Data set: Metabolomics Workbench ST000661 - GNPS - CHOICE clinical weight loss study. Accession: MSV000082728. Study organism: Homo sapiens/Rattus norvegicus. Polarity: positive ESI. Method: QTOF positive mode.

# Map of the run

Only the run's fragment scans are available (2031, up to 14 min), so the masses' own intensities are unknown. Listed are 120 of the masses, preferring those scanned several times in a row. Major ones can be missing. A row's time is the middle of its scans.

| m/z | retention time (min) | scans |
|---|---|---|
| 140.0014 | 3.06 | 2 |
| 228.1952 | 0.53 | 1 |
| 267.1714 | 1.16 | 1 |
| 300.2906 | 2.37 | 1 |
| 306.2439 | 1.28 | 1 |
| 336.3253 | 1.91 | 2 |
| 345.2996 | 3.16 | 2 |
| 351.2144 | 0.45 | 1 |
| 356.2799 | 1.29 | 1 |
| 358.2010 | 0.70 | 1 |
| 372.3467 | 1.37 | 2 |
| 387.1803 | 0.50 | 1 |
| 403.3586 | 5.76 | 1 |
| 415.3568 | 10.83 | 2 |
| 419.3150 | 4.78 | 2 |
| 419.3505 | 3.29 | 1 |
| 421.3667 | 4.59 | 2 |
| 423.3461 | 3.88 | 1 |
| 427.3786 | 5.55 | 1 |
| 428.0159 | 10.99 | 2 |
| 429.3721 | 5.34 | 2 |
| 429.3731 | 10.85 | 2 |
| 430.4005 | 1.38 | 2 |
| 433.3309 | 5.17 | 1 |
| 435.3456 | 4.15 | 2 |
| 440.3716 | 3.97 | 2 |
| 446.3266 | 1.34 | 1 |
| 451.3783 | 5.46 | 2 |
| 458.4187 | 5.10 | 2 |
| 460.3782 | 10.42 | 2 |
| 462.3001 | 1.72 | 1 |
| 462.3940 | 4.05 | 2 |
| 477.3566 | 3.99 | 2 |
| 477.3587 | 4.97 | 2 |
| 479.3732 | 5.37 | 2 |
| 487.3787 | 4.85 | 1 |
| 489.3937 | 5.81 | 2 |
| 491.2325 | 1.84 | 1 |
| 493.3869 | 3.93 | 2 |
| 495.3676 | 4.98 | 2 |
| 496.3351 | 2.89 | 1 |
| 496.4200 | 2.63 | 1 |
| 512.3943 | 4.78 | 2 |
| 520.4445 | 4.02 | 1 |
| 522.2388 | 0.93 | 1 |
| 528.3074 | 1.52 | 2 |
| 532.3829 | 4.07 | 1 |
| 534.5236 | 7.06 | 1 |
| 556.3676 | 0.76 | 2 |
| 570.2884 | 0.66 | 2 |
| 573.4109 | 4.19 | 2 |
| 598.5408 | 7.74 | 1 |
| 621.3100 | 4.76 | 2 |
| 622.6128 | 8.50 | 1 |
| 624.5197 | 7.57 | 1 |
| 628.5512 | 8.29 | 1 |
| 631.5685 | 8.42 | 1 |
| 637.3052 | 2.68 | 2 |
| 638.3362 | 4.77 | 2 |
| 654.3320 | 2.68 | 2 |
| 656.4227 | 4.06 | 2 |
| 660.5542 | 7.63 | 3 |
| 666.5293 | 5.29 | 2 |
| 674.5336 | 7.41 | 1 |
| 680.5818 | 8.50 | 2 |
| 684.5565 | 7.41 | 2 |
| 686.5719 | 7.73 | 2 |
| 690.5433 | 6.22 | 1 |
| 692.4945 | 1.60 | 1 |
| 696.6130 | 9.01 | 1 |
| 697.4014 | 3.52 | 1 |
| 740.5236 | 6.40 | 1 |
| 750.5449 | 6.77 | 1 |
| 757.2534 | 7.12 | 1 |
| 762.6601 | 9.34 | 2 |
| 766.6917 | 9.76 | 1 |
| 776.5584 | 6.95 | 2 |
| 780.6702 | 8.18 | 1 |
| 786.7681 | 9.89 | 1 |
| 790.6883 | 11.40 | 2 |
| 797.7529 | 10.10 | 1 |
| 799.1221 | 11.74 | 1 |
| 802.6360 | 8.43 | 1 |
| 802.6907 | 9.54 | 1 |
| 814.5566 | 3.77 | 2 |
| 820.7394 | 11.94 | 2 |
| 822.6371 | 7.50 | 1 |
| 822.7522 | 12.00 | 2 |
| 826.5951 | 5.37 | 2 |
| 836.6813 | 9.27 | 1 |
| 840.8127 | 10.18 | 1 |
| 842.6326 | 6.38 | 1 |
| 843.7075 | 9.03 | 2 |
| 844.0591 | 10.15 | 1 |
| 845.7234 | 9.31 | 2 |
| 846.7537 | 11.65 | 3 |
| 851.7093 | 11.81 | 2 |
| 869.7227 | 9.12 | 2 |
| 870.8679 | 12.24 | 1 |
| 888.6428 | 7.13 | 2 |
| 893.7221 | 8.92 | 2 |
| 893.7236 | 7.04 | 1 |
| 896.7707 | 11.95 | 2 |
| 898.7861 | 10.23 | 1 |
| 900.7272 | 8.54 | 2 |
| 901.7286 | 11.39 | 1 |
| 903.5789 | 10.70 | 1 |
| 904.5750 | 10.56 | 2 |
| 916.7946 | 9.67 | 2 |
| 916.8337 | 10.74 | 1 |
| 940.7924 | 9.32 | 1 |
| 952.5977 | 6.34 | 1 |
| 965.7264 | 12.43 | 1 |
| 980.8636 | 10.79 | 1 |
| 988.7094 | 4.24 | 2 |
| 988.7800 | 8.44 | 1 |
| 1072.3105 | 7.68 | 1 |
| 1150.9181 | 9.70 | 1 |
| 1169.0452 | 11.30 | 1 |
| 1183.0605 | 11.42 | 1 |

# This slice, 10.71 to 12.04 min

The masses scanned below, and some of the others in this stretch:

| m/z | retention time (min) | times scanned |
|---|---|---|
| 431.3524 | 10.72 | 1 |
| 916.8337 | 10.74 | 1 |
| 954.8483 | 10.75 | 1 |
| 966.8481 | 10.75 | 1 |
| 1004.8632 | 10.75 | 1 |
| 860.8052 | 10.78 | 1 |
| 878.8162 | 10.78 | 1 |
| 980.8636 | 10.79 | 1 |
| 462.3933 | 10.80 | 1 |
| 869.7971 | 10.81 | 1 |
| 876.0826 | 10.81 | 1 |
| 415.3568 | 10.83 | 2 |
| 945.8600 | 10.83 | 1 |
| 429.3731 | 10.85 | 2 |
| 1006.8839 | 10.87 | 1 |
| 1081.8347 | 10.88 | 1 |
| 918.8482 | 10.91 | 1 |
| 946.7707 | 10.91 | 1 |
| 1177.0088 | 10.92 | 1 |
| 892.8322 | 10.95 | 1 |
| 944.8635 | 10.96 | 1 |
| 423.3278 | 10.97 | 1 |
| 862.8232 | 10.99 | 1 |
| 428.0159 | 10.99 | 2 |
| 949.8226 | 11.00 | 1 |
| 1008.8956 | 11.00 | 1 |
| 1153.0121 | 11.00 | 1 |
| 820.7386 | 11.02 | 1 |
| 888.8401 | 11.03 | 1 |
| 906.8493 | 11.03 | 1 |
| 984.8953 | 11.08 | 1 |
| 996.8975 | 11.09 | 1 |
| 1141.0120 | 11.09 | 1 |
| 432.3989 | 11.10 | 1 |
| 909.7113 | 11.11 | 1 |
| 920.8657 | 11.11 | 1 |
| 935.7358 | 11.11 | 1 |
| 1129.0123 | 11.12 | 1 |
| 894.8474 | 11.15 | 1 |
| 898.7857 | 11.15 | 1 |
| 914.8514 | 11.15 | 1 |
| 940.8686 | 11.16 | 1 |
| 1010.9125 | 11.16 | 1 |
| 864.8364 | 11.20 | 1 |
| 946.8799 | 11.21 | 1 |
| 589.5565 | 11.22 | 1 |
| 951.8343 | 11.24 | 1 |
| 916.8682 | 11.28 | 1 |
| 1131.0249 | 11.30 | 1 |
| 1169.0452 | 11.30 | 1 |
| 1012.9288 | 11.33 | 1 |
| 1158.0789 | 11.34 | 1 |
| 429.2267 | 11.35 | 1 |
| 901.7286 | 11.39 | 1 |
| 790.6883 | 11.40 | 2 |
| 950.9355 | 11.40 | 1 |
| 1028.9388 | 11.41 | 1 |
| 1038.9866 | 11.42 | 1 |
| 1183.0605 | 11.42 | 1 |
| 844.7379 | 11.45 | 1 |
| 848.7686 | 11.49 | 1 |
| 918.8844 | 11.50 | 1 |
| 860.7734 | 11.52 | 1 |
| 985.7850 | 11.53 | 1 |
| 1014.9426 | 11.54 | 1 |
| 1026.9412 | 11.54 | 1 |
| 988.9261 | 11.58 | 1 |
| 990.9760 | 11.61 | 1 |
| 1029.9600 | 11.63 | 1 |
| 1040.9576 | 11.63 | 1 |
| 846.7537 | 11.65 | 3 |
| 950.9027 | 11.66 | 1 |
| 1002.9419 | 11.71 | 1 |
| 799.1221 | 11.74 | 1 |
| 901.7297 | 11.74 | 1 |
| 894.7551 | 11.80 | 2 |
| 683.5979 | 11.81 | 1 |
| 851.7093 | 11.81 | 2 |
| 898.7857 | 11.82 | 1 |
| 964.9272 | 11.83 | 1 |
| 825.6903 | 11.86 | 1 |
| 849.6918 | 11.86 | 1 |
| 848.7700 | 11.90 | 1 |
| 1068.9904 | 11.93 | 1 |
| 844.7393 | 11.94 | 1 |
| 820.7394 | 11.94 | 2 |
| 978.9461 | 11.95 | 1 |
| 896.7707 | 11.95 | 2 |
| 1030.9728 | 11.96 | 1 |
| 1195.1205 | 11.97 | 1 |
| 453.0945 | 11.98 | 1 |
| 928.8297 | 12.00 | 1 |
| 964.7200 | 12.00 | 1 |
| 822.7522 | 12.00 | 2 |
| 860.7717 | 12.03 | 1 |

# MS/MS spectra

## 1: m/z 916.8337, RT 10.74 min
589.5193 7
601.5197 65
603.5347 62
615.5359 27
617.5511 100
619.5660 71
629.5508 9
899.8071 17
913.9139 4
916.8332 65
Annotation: triacylglycerol; TG 55:3; C58H106O6; [M+NH4]+.
Fragment ions:
- 916.8332 C58H110NO6+ precursor
- 899.8071 C58H107O6+ (NH3 lost)
- 629.5508 C41H73O4+
- 619.5660 C40H75O4+
- 617.5511 C40H73O4+
- 615.5359 C40H71O4+
- 603.5347 C39H71O4+
- 601.5197 C39H69O4+
- 589.5193 C38H69O4+

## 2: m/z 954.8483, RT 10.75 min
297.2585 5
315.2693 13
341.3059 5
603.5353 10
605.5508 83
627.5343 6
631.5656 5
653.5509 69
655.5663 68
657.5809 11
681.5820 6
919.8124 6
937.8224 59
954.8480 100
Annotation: Level 3: TG 58:5 | C61H108O6 | [M+NH4]+.
Fragment ions:
- 954.8480 C61H112NO6+ precursor
- 937.8224 C61H109O6+ (NH3 lost)
- 919.8124 C61H107O5+ (H2O + NH3 lost)
- 681.5820 C45H77O4+
- 657.5809 C43H77O4+
- 655.5663 C43H75O4+
- 653.5509 C43H73O4+
- 631.5656 C41H75O4+
- 627.5343 C41H71O4+
- 605.5508 C39H73O4+
- 603.5353 C39H71O4+
- 341.3059 C21H41O3+
- 315.2693 C22H35O+
- 297.2585 C22H33+

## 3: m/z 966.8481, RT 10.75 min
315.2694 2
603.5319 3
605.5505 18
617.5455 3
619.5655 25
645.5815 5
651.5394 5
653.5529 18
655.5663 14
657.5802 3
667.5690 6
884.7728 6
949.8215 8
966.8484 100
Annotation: Ion formula C62H112NO6+; adduct and structure open. (p = 0.97). Likely class: Glycerolipids.
Fragment ions:
- 966.8484 C62H112NO6+ precursor
- 949.8215 C62H109O6+ (NH3 lost)
- 884.7728 C56H102NO6+ (C6H10 lost)
- 667.5690 C44H75O4+
- 657.5802 C43H77O4+
- 655.5663 C43H75O4+
- 653.5529 C43H73O4+
- 645.5815 C42H77O4+
- 619.5655 C40H75O4+
- 605.5505 C39H73O4+
- 315.2694 C22H35O+

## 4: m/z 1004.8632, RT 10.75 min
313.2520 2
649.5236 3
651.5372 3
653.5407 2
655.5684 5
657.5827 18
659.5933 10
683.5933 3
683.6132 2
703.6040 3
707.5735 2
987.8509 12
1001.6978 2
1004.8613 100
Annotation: triacylglycerol; TG 62:8; C65H110O6; [M+NH4]+. Sum composition; the individual chains are not resolved.
Fragment ions:
- 1004.8613 C65H114NO6+ precursor
- 703.6040 C48H79O3+
- 683.6132 C49H79O+
- 657.5827 C43H77O4+
- 655.5684 C43H75O4+
- 651.5372 C43H71O4+
- 313.2520 C22H33O+

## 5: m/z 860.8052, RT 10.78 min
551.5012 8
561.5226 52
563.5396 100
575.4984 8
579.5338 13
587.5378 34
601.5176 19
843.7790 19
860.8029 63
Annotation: Likely formula C55H102O5 ([M+NH4]+, ion C55H106NO5+). (p = 0.99).
Fragment ions:
- 860.8029 C55H106NO5+ precursor
- 843.7790 C55H103O5+ (NH3 lost)
- 587.5378 C39H71O3+
- 579.5338 C37H71O4+
- 563.5396 C37H71O3+
- 561.5226 C37H69O3+
- 551.5012 C35H67O4+

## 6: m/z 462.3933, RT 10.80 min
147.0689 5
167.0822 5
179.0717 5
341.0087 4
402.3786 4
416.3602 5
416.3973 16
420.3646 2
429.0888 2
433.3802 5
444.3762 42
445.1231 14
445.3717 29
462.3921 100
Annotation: Ion formula C29H52NO3+; adduct and structure open. A better scan would help confirm this.

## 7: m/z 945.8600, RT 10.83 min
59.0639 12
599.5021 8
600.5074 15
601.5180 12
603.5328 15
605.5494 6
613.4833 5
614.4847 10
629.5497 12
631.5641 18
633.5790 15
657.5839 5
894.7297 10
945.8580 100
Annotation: Ion formula C59H113N2O6+; adduct and structure open. Another ion of the same compound would help confirm this. (p = 0.98).
Fragment ions:
- 945.8580 C59H113N2O6+ precursor
- 657.5839 C43H77O4+
- 599.5021 C34H67N2O6+

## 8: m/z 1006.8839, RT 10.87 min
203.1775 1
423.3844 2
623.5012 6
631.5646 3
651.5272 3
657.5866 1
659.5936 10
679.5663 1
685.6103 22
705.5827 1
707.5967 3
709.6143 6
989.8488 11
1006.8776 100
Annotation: triacylglycerol; TG 62:7; C65H112O6; [M+NH4]+.
Fragment ions:
- 1006.8776 C65H116NO6+ precursor
- 989.8488 C65H113O6+ (NH3 lost)
- 709.6143 C47H81O4+
- 707.5967 C47H79O4+
- 705.5827 C47H77O4+
- 685.6103 C45H81O4+
- 679.5663 C45H75O4+
- 631.5646 C41H75O4+
- 623.5012 C41H67O4+
- 423.3844 C27H51O3+

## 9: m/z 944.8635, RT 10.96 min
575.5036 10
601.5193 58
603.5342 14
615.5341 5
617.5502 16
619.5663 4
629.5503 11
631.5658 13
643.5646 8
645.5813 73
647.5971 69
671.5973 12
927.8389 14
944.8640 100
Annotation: Lipid: TG 57:3 (C60H110O6, [M+NH4]+).
Fragment ions:
- 944.8640 C60H114NO6+ precursor
- 927.8389 C60H111O6+ (NH3 lost)
- 671.5973 C44H79O4+
- 647.5971 C42H79O4+
- 645.5813 C42H77O4+
- 643.5646 C42H75O4+
- 631.5658 C41H75O4+
- 629.5503 C41H73O4+
- 619.5663 C40H75O4+
- 617.5502 C40H73O4+
- 615.5341 C40H71O4+
- 603.5342 C39H71O4+
- 601.5193 C39H69O4+
- 575.5036 C37H67O4+

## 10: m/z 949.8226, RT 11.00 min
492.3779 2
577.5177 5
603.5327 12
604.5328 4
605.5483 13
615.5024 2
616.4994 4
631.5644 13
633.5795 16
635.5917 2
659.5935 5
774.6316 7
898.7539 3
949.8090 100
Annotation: Comes out with scan 9, and the two masses fit one molecule, C60H110O6, as [M+NH4]+ there and [M+Na]+ here. So this ion is probably C60H110NaO6+.
Fragment ions:
- 659.5935 C41H80NaO4+
- 615.5024 C39H67O5+

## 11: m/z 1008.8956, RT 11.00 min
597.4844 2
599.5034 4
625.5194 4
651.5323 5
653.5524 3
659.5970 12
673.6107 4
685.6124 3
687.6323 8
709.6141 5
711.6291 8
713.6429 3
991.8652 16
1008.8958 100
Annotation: Ion formula C65H118NO6+; adduct and structure open. (p = 0.98). Likely class: Glycerolipids.
Fragment ions:
- 1008.8958 C65H118NO6+ precursor
- 991.8652 C65H115O6+ (NH3 lost)
- 713.6429 C47H85O4+
- 711.6291 C47H83O4+
- 709.6141 C47H81O4+
- 685.6124 C45H81O4+
- 673.6107 C44H81O4+
- 659.5970 C43H79O4+
- 653.5524 C43H73O4+
- 651.5323 C43H71O4+
- 625.5194 C41H69O4+
- 599.5034 C39H67O4+

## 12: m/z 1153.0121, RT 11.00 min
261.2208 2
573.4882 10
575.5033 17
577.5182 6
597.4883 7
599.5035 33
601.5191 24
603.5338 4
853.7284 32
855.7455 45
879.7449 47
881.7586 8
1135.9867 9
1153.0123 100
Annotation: Likely formula C73H130O8 ([M+NH4]+, ion C73H134NO8+). (p = 0.98). Likely class: Glycerolipids.
Fragment ions:
- 1153.0123 C73H134NO8+ precursor
- 1135.9867 C73H131O8+ (NH3 lost)
- 881.7586 C57H101O6+
- 879.7449 C57H99O6+
- 855.7455 C55H99O6+
- 853.7284 C55H97O6+
- 261.2208 C18H29O+

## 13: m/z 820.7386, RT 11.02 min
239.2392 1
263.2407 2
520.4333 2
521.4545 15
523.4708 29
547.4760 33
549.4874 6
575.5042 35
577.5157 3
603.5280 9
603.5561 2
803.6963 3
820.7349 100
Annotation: triacylglycerol; TG 48:2; C51H94O6; [M+NH4]+. Sum composition; the individual chains are not resolved.
Fragment ions:
- 820.7349 C51H98NO6+ precursor
- 603.5561 C36H75O6+
- 575.5042 C37H67O4+
- 549.4874 C35H65O4+
- 523.4708 C33H63O4+
- 521.4545 C33H61O4+

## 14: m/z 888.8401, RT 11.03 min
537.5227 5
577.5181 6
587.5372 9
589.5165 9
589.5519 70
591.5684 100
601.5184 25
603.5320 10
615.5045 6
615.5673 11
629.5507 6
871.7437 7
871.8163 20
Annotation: Tentative composition C57H110NO5+.
Fragment ions:
- 871.8163 C57H107O5+ (NH3 lost)
- 603.5320 C39H71O4+
- 591.5684 C39H75O3+
- 589.5165 C38H69O4+
- 587.5372 C39H71O3+
- 577.5181 C37H69O4+
- 537.5227 C35H69O3+

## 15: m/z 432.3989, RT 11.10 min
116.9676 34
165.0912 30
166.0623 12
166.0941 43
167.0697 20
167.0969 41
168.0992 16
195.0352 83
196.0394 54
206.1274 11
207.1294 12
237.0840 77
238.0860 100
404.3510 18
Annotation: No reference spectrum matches. No formula scored well.

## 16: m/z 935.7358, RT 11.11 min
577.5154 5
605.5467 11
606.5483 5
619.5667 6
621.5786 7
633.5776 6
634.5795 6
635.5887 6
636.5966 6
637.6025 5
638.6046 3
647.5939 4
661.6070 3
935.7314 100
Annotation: Tentative composition C57H100NaO8+.
Fragment ions:
- 935.7314 C57H100NaO8+ precursor
- 647.5939 C40H80NaO4+
- 633.5776 C39H78NaO4+
- 621.5786 C38H78NaO4+
- 605.5467 C37H74NaO4+
- 577.5154 C35H70NaO4+

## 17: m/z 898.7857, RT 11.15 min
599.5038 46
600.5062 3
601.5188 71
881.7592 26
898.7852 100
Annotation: [M+NH4]+ of TG 54:5, C57H100O6 (rule-based lipid annotation).
Fragment ions:
- 898.7852 C57H104NO6+ precursor
- 881.7592 C57H101O6+ (NH3 lost)
- 601.5188 C39H69O4+
- 599.5038 C39H67O4+

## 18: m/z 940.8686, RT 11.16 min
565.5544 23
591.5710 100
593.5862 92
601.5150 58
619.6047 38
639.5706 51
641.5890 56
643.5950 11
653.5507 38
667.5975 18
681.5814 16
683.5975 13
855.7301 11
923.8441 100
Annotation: Tentative composition C61H114NO5+.
Fragment ions:
- 923.8441 C61H111O5+ (NH3 lost)
- 683.5975 C45H79O4+
- 641.5890 C43H77O3+
- 639.5706 C43H75O3+
- 619.6047 C41H79O3+
- 593.5862 C39H77O3+
- 591.5710 C39H75O3+
- 565.5544 C37H73O3+

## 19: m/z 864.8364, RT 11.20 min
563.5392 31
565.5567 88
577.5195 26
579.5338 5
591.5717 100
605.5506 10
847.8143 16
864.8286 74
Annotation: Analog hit: TG O-50:1 | [M+NH4]+ | delta +28.0313 | +C2H4. (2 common, 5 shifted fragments) So [M+NH4]+ of C55H106O5. The scaffold is a hypothesis.
Fragment ions:
- 864.8286 C55H110NO5+ precursor
- 847.8143 C55H107O5+ (NH3 lost)
- 591.5717 C39H75O3+
- 579.5338 C37H71O4+
- 565.5567 C37H73O3+
- 563.5392 C37H71O3+

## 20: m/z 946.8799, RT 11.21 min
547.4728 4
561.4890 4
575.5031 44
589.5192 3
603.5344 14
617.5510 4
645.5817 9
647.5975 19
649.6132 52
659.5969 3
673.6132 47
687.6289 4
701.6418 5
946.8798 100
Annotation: Lipid: TG 57:2 (C60H112O6, [M+NH4]+).
Fragment ions:
- 946.8798 C60H116NO6+ precursor
- 701.6418 C46H85O4+
- 687.6289 C45H83O4+
- 673.6132 C44H81O4+
- 659.5969 C43H79O4+
- 649.6132 C42H81O4+
- 647.5975 C42H79O4+
- 645.5817 C42H77O4+
- 617.5510 C40H73O4+
- 603.5344 C39H71O4+
- 589.5192 C38H69O4+
- 575.5031 C37H67O4+
- 561.4890 C36H65O4+
- 547.4728 C35H63O4+

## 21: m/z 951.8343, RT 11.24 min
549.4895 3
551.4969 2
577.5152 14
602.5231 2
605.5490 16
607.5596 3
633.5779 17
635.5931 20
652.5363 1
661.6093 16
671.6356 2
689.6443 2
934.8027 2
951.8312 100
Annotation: Appears at about the same time as scan 20, and the two masses fit one molecule, C60H112O6, as [M+NH4]+ there and [M+Na]+ here. So this ion is probably C60H112NaO6+.
Fragment ions:
- 951.8312 C60H112NaO6+ precursor
- 661.6093 C41H82NaO4+
- 635.5931 C39H80NaO4+
- 633.5779 C39H78NaO4+
- 577.5152 C35H70NaO4+
- 549.4895 C35H65O4+

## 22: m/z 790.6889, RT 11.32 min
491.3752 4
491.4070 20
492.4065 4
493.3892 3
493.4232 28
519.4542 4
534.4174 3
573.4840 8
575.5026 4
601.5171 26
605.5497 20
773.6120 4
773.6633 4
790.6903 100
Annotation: [M+NH4]+ of TG 46:3, C49H88O6 (rule-based lipid annotation).
Fragment ions:
- 790.6903 C49H92NO6+ precursor
- 773.6633 C49H89O6+ (NH3 lost)
- 605.5497 C39H73O4+
- 601.5171 C39H69O4+
- 575.5026 C37H67O4+
- 534.4174 C32H56NO5+
- 493.4232 C31H57O4+
- 493.3892 C30H53O5+
- 492.4065 C30H54NO4+
- 491.3752 C30H51O5+

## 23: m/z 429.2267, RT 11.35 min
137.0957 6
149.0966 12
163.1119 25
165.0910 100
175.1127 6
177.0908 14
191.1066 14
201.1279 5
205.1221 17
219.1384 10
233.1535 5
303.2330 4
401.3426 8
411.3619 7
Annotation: Tentative composition C25H33O6+. (p = 0.72).
Fragment ions:
- 233.1535 C15H21O2+
- 219.1384 C14H19O2+
- 205.1221 C13H17O2+
- 201.1279 C14H17O+
- 191.1066 C12H15O2+
- 177.0908 C11H13O2+
- 175.1127 C12H15O+
- 165.0910 C10H13O2+
- 163.1119 C11H15O+
- 149.0966 C10H13O+
- 137.0957 C9H13O+

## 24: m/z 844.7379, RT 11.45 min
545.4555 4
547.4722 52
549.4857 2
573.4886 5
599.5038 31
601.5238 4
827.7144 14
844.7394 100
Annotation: triacylglycerol; TG 50:4; C53H94O6; [M+NH4]+. Sum composition; the individual chains are not resolved.
Fragment ions:
- 844.7394 C53H98NO6+ precursor
- 827.7144 C53H95O6+ (NH3 lost)
- 599.5038 C39H67O4+
- 573.4886 C37H65O4+
- 549.4857 C35H65O4+
- 547.4722 C35H63O4+
- 545.4555 C35H61O4+

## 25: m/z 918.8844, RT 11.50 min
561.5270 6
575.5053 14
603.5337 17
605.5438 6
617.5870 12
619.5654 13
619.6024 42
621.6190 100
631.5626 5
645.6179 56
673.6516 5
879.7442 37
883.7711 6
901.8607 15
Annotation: Tentative composition C59H116NO5+.
Fragment ions:
- 901.8607 C59H113O5+ (NH3 lost)
- 673.6516 C45H85O3+
- 645.6179 C43H81O3+
- 621.6190 C41H81O3+
- 619.6024 C41H79O3+
- 619.5654 C40H75O4+
- 617.5870 C41H77O3+
- 561.5270 C37H69O3+

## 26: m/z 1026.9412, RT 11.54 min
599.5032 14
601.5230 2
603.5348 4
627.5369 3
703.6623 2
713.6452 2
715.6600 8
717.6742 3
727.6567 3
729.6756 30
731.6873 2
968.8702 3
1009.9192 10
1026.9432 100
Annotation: Likely formula C66H120O6 ([M+NH4]+, ion C66H124NO6+). (p = 0.91). Likely class: Glycerolipids.
Fragment ions:
- 1026.9432 C66H124NO6+ precursor
- 1009.9192 C66H121O6+ (NH3 lost)
- 968.8702 C62H114NO6+ (C4H10 lost)
- 729.6756 C48H89O4+
- 727.6567 C48H87O4+
- 717.6742 C47H89O4+
- 715.6600 C47H87O4+
- 713.6452 C47H85O4+
- 703.6623 C46H87O4+
- 627.5369 C41H71O4+
- 603.5348 C39H71O4+
- 601.5230 C39H69O4+
- 599.5032 C39H67O4+

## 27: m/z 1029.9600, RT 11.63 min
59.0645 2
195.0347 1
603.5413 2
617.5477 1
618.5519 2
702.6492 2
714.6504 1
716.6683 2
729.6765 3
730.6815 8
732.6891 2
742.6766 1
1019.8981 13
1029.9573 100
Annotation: Tentative composition C66H126NO6+. What was isolated is the M+1 isotope of that ion. (p = 0.80)

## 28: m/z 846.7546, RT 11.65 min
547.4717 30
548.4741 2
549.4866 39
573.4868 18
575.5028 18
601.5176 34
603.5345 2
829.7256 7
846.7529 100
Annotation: [M+NH4]+ of TG 50:3, C53H96O6 (rule-based lipid annotation).
Fragment ions:
- 846.7529 C53H100NO6+ precursor
- 829.7256 C53H97O6+ (NH3 lost)
- 603.5345 C39H71O4+
- 601.5176 C39H69O4+
- 575.5028 C37H67O4+
- 573.4868 C37H65O4+
- 549.4866 C35H65O4+
- 547.4717 C35H63O4+

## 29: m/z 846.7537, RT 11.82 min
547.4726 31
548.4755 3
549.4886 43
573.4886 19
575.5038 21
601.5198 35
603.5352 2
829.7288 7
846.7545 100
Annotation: [M+NH4]+ of TG 50:3, C53H96O6 (rule-based lipid annotation).
Fragment ions:
- 846.7545 C53H100NO6+ precursor
- 829.7288 C53H97O6+ (NH3 lost)
- 603.5352 C39H71O4+
- 601.5198 C39H69O4+
- 575.5038 C37H67O4+
- 573.4886 C37H65O4+
- 549.4886 C35H65O4+
- 547.4726 C35H63O4+

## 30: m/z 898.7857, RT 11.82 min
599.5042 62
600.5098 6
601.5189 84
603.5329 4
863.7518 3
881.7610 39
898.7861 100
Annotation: triacylglycerol; TG 54:5; C57H100O6; [M+NH4]+.
Fragment ions:
- 898.7861 C57H104NO6+ precursor
- 881.7610 C57H101O6+ (NH3 lost)
- 863.7518 C57H99O5+ (H2O + NH3 lost)
- 603.5329 C39H71O4+
- 601.5189 C39H69O4+
- 599.5042 C39H67O4+

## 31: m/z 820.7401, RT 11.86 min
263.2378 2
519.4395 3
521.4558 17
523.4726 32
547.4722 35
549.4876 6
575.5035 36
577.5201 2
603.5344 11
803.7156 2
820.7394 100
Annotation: Level 3: TG 48:2 | C51H94O6 | [M+NH4]+.
Fragment ions:
- 820.7394 C51H98NO6+ precursor
- 803.7156 C51H95O6+ (NH3 lost)
- 603.5344 C39H71O4+
- 577.5201 C37H69O4+
- 575.5035 C37H67O4+
- 549.4876 C35H65O4+
- 547.4722 C35H63O4+
- 523.4726 C33H63O4+
- 521.4558 C33H61O4+
- 519.4395 C33H59O4+
- 263.2378 C18H31O+

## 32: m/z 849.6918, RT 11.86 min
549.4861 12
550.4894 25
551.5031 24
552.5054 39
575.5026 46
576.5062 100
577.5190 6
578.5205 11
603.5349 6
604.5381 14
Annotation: Tentative composition C53H94NaO6+.

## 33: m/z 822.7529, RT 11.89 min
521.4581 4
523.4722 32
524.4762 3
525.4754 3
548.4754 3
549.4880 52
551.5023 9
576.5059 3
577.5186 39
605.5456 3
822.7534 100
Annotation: triacylglycerol; TG 48:1; C51H96O6; [M+NH4]+.
Fragment ions:
- 822.7534 C51H100NO6+ precursor
- 577.5186 C37H69O4+
- 551.5023 C35H67O4+
- 549.4880 C35H65O4+
- 523.4722 C33H63O4+
- 521.4581 C33H61O4+

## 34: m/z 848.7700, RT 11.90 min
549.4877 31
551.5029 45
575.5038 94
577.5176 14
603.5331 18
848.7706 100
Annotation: Level 3: TG 50:2 | C53H98O6 | [M+NH4]+. Sum composition; the individual chains are not resolved.
Fragment ions:
- 848.7706 C53H102NO6+ precursor
- 603.5331 C39H71O4+
- 577.5176 C37H69O4+
- 575.5038 C37H67O4+
- 551.5029 C35H67O4+
- 549.4877 C35H65O4+

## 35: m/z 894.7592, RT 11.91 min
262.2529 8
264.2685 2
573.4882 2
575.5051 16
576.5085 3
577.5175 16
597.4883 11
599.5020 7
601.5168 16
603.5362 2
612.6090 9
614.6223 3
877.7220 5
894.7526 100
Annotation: Level 4: C57H100NO6+.
Fragment ions:
- 894.7526 C57H100NO6+ precursor
- 614.6223 C42H80NO+
- 612.6090 C42H78NO+
- 603.5362 C39H71O4+
- 601.5168 C39H69O4+
- 599.5020 C39H67O4+
- 597.4883 C39H65O4+
- 577.5175 C37H69O4+
- 575.5051 C37H67O4+
- 573.4882 C37H65O4+
- 264.2685 C18H34N+
- 262.2529 C18H32N+

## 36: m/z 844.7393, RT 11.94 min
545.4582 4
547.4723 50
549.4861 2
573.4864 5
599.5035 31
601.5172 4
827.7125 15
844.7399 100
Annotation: [M+NH4]+ of TG 50:4, C53H94O6 (rule-based lipid annotation).
Fragment ions:
- 844.7399 C53H98NO6+ precursor
- 827.7125 C53H95O6+ (NH3 lost)
- 601.5172 C39H69O4+
- 599.5035 C39H67O4+
- 573.4864 C37H65O4+
- 549.4861 C35H65O4+
- 547.4723 C35H63O4+
- 545.4582 C35H61O4+

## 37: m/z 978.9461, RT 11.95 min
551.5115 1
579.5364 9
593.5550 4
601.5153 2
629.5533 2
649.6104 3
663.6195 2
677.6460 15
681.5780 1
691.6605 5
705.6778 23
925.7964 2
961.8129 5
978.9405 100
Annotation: Level 3: TG 59:0 | C62H120O6 | [M+NH4]+. Only the total of carbons and double bonds is known.
Fragment ions:
- 978.9405 C62H124NO6+ precursor
- 705.6778 C46H89O4+
- 691.6605 C45H87O4+
- 677.6460 C44H85O4+
- 649.6104 C42H81O4+
- 579.5364 C37H71O4+

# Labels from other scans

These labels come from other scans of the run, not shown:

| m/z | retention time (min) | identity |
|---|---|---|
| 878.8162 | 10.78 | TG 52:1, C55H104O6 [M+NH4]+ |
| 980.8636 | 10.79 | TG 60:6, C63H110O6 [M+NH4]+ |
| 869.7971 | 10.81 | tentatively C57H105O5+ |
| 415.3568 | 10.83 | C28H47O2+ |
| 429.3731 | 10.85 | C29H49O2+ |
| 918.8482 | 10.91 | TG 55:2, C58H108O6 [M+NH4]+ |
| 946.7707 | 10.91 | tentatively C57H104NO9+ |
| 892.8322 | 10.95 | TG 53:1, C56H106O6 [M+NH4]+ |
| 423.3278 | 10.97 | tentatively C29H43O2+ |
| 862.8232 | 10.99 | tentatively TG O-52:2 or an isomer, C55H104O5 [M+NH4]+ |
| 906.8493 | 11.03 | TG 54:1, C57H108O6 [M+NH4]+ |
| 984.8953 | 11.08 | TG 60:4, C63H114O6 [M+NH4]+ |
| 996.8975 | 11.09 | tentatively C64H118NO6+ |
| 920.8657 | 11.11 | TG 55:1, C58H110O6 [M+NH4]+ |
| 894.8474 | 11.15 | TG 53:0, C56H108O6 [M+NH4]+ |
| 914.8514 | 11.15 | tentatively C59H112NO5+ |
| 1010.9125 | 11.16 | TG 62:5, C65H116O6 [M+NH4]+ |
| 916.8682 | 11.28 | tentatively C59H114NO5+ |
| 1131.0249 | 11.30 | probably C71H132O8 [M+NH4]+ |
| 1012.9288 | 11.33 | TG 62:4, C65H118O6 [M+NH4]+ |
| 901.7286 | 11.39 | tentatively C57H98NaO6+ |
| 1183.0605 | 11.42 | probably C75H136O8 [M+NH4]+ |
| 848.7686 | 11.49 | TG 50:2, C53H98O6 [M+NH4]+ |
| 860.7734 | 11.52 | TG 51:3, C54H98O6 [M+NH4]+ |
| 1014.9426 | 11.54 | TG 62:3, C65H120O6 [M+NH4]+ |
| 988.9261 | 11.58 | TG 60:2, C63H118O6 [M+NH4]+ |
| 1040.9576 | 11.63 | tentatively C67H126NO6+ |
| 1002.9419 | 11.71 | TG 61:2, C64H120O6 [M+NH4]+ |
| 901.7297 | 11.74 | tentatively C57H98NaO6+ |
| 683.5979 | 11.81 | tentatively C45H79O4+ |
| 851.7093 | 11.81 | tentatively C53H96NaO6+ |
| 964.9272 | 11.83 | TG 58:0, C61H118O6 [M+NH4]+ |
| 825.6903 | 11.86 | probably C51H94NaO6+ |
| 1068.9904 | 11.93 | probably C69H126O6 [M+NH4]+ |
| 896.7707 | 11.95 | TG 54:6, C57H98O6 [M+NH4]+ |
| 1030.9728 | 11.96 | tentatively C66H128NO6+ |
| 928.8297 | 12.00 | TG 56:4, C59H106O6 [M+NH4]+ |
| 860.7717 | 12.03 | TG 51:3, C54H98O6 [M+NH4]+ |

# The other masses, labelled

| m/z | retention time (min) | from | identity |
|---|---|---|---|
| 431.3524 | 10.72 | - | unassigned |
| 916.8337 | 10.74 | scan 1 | TG 55:3, C58H106O6 [M+NH4]+ |
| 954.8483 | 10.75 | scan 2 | TG 58:5, C61H108O6 [M+NH4]+ |
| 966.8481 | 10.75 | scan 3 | C62H112NO6+ |
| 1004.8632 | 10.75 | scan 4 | TG 62:8, C65H110O6 [M+NH4]+ |
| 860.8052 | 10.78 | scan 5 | probably C55H102O5 [M+NH4]+ |
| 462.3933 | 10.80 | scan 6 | probably C29H52NO3+ |
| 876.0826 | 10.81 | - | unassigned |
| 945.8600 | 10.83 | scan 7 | probably C59H113N2O6+ |
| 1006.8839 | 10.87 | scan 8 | TG 62:7, C65H112O6 [M+NH4]+ |
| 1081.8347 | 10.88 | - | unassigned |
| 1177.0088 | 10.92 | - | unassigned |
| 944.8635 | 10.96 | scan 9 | TG 57:3, C60H110O6 [M+NH4]+ |
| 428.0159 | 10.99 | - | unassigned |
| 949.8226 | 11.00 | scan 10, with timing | probably [M+Na]+ of the molecule that gives 944.8635 (TG 57:3) |
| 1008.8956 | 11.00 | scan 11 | C65H118NO6+ |
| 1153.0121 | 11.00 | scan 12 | probably C73H130O8 [M+NH4]+ |
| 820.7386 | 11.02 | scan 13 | TG 48:2, C51H94O6 [M+NH4]+ |
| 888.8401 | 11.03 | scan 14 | tentatively C57H110NO5+ |
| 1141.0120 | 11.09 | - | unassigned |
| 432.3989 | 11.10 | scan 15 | unassigned |
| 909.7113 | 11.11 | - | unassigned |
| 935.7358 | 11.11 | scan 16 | tentatively C57H100NaO8+ |
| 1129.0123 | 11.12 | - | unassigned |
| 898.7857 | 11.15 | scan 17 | TG 54:5, C57H100O6 [M+NH4]+ |
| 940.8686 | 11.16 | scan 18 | tentatively C61H114NO5+ |
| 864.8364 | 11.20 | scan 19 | probably C55H106O5 [M+NH4]+ |
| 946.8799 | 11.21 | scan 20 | TG 57:2, C60H112O6 [M+NH4]+ |
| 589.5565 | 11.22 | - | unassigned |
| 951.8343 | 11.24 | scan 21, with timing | probably [M+Na]+ of the molecule that gives 946.8799 (TG 57:2) |
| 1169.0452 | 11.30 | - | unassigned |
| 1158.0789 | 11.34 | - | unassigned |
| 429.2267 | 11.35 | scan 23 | tentatively C25H33O6+ |
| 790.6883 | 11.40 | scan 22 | TG 46:3, C49H88O6 [M+NH4]+ |
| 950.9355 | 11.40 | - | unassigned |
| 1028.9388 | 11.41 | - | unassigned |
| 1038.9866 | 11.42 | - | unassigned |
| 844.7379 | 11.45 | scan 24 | TG 50:4, C53H94O6 [M+NH4]+ |
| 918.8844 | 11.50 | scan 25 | tentatively C59H116NO5+ |
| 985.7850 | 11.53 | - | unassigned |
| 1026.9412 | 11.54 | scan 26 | probably C66H120O6 [M+NH4]+ |
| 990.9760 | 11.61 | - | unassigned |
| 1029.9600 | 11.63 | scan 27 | perhaps an isotope peak of C66H126NO6+ |
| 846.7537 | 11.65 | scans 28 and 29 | TG 50:3, C53H96O6 [M+NH4]+ |
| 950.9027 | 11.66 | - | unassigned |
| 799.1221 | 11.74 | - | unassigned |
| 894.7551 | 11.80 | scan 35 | C57H100NO6+ |
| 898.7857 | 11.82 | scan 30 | TG 54:5, C57H100O6 [M+NH4]+ |
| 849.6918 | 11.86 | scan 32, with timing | probably [M+Na]+ of the molecule that gives 844.7393 (TG 50:4) |
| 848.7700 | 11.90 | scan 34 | TG 50:2, C53H98O6 [M+NH4]+ |
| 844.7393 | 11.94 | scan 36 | TG 50:4, C53H94O6 [M+NH4]+ |
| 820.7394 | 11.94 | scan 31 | TG 48:2, C51H94O6 [M+NH4]+ |
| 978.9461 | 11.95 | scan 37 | TG 59:0, C62H120O6 [M+NH4]+ |
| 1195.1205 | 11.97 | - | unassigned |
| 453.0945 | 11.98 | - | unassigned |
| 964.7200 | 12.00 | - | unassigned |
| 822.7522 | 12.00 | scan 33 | TG 48:1, C51H96O6 [M+NH4]+ |

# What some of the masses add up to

- At 10.96 min, 2 masses probably come from one molecule, TG 57:3 (C60H110O6): 944.8635 [M+NH4]+ and 949.8226 [M+Na]+.
- At 11.21 min, 2 masses probably come from one molecule, TG 57:2 (C60H112O6): 946.8799 [M+NH4]+ and 951.8343 [M+Na]+.
- At 11.94 min, 2 masses probably come from one molecule, TG 50:4 (C53H94O6): 844.7393 [M+NH4]+ and 849.6918 [M+Na]+.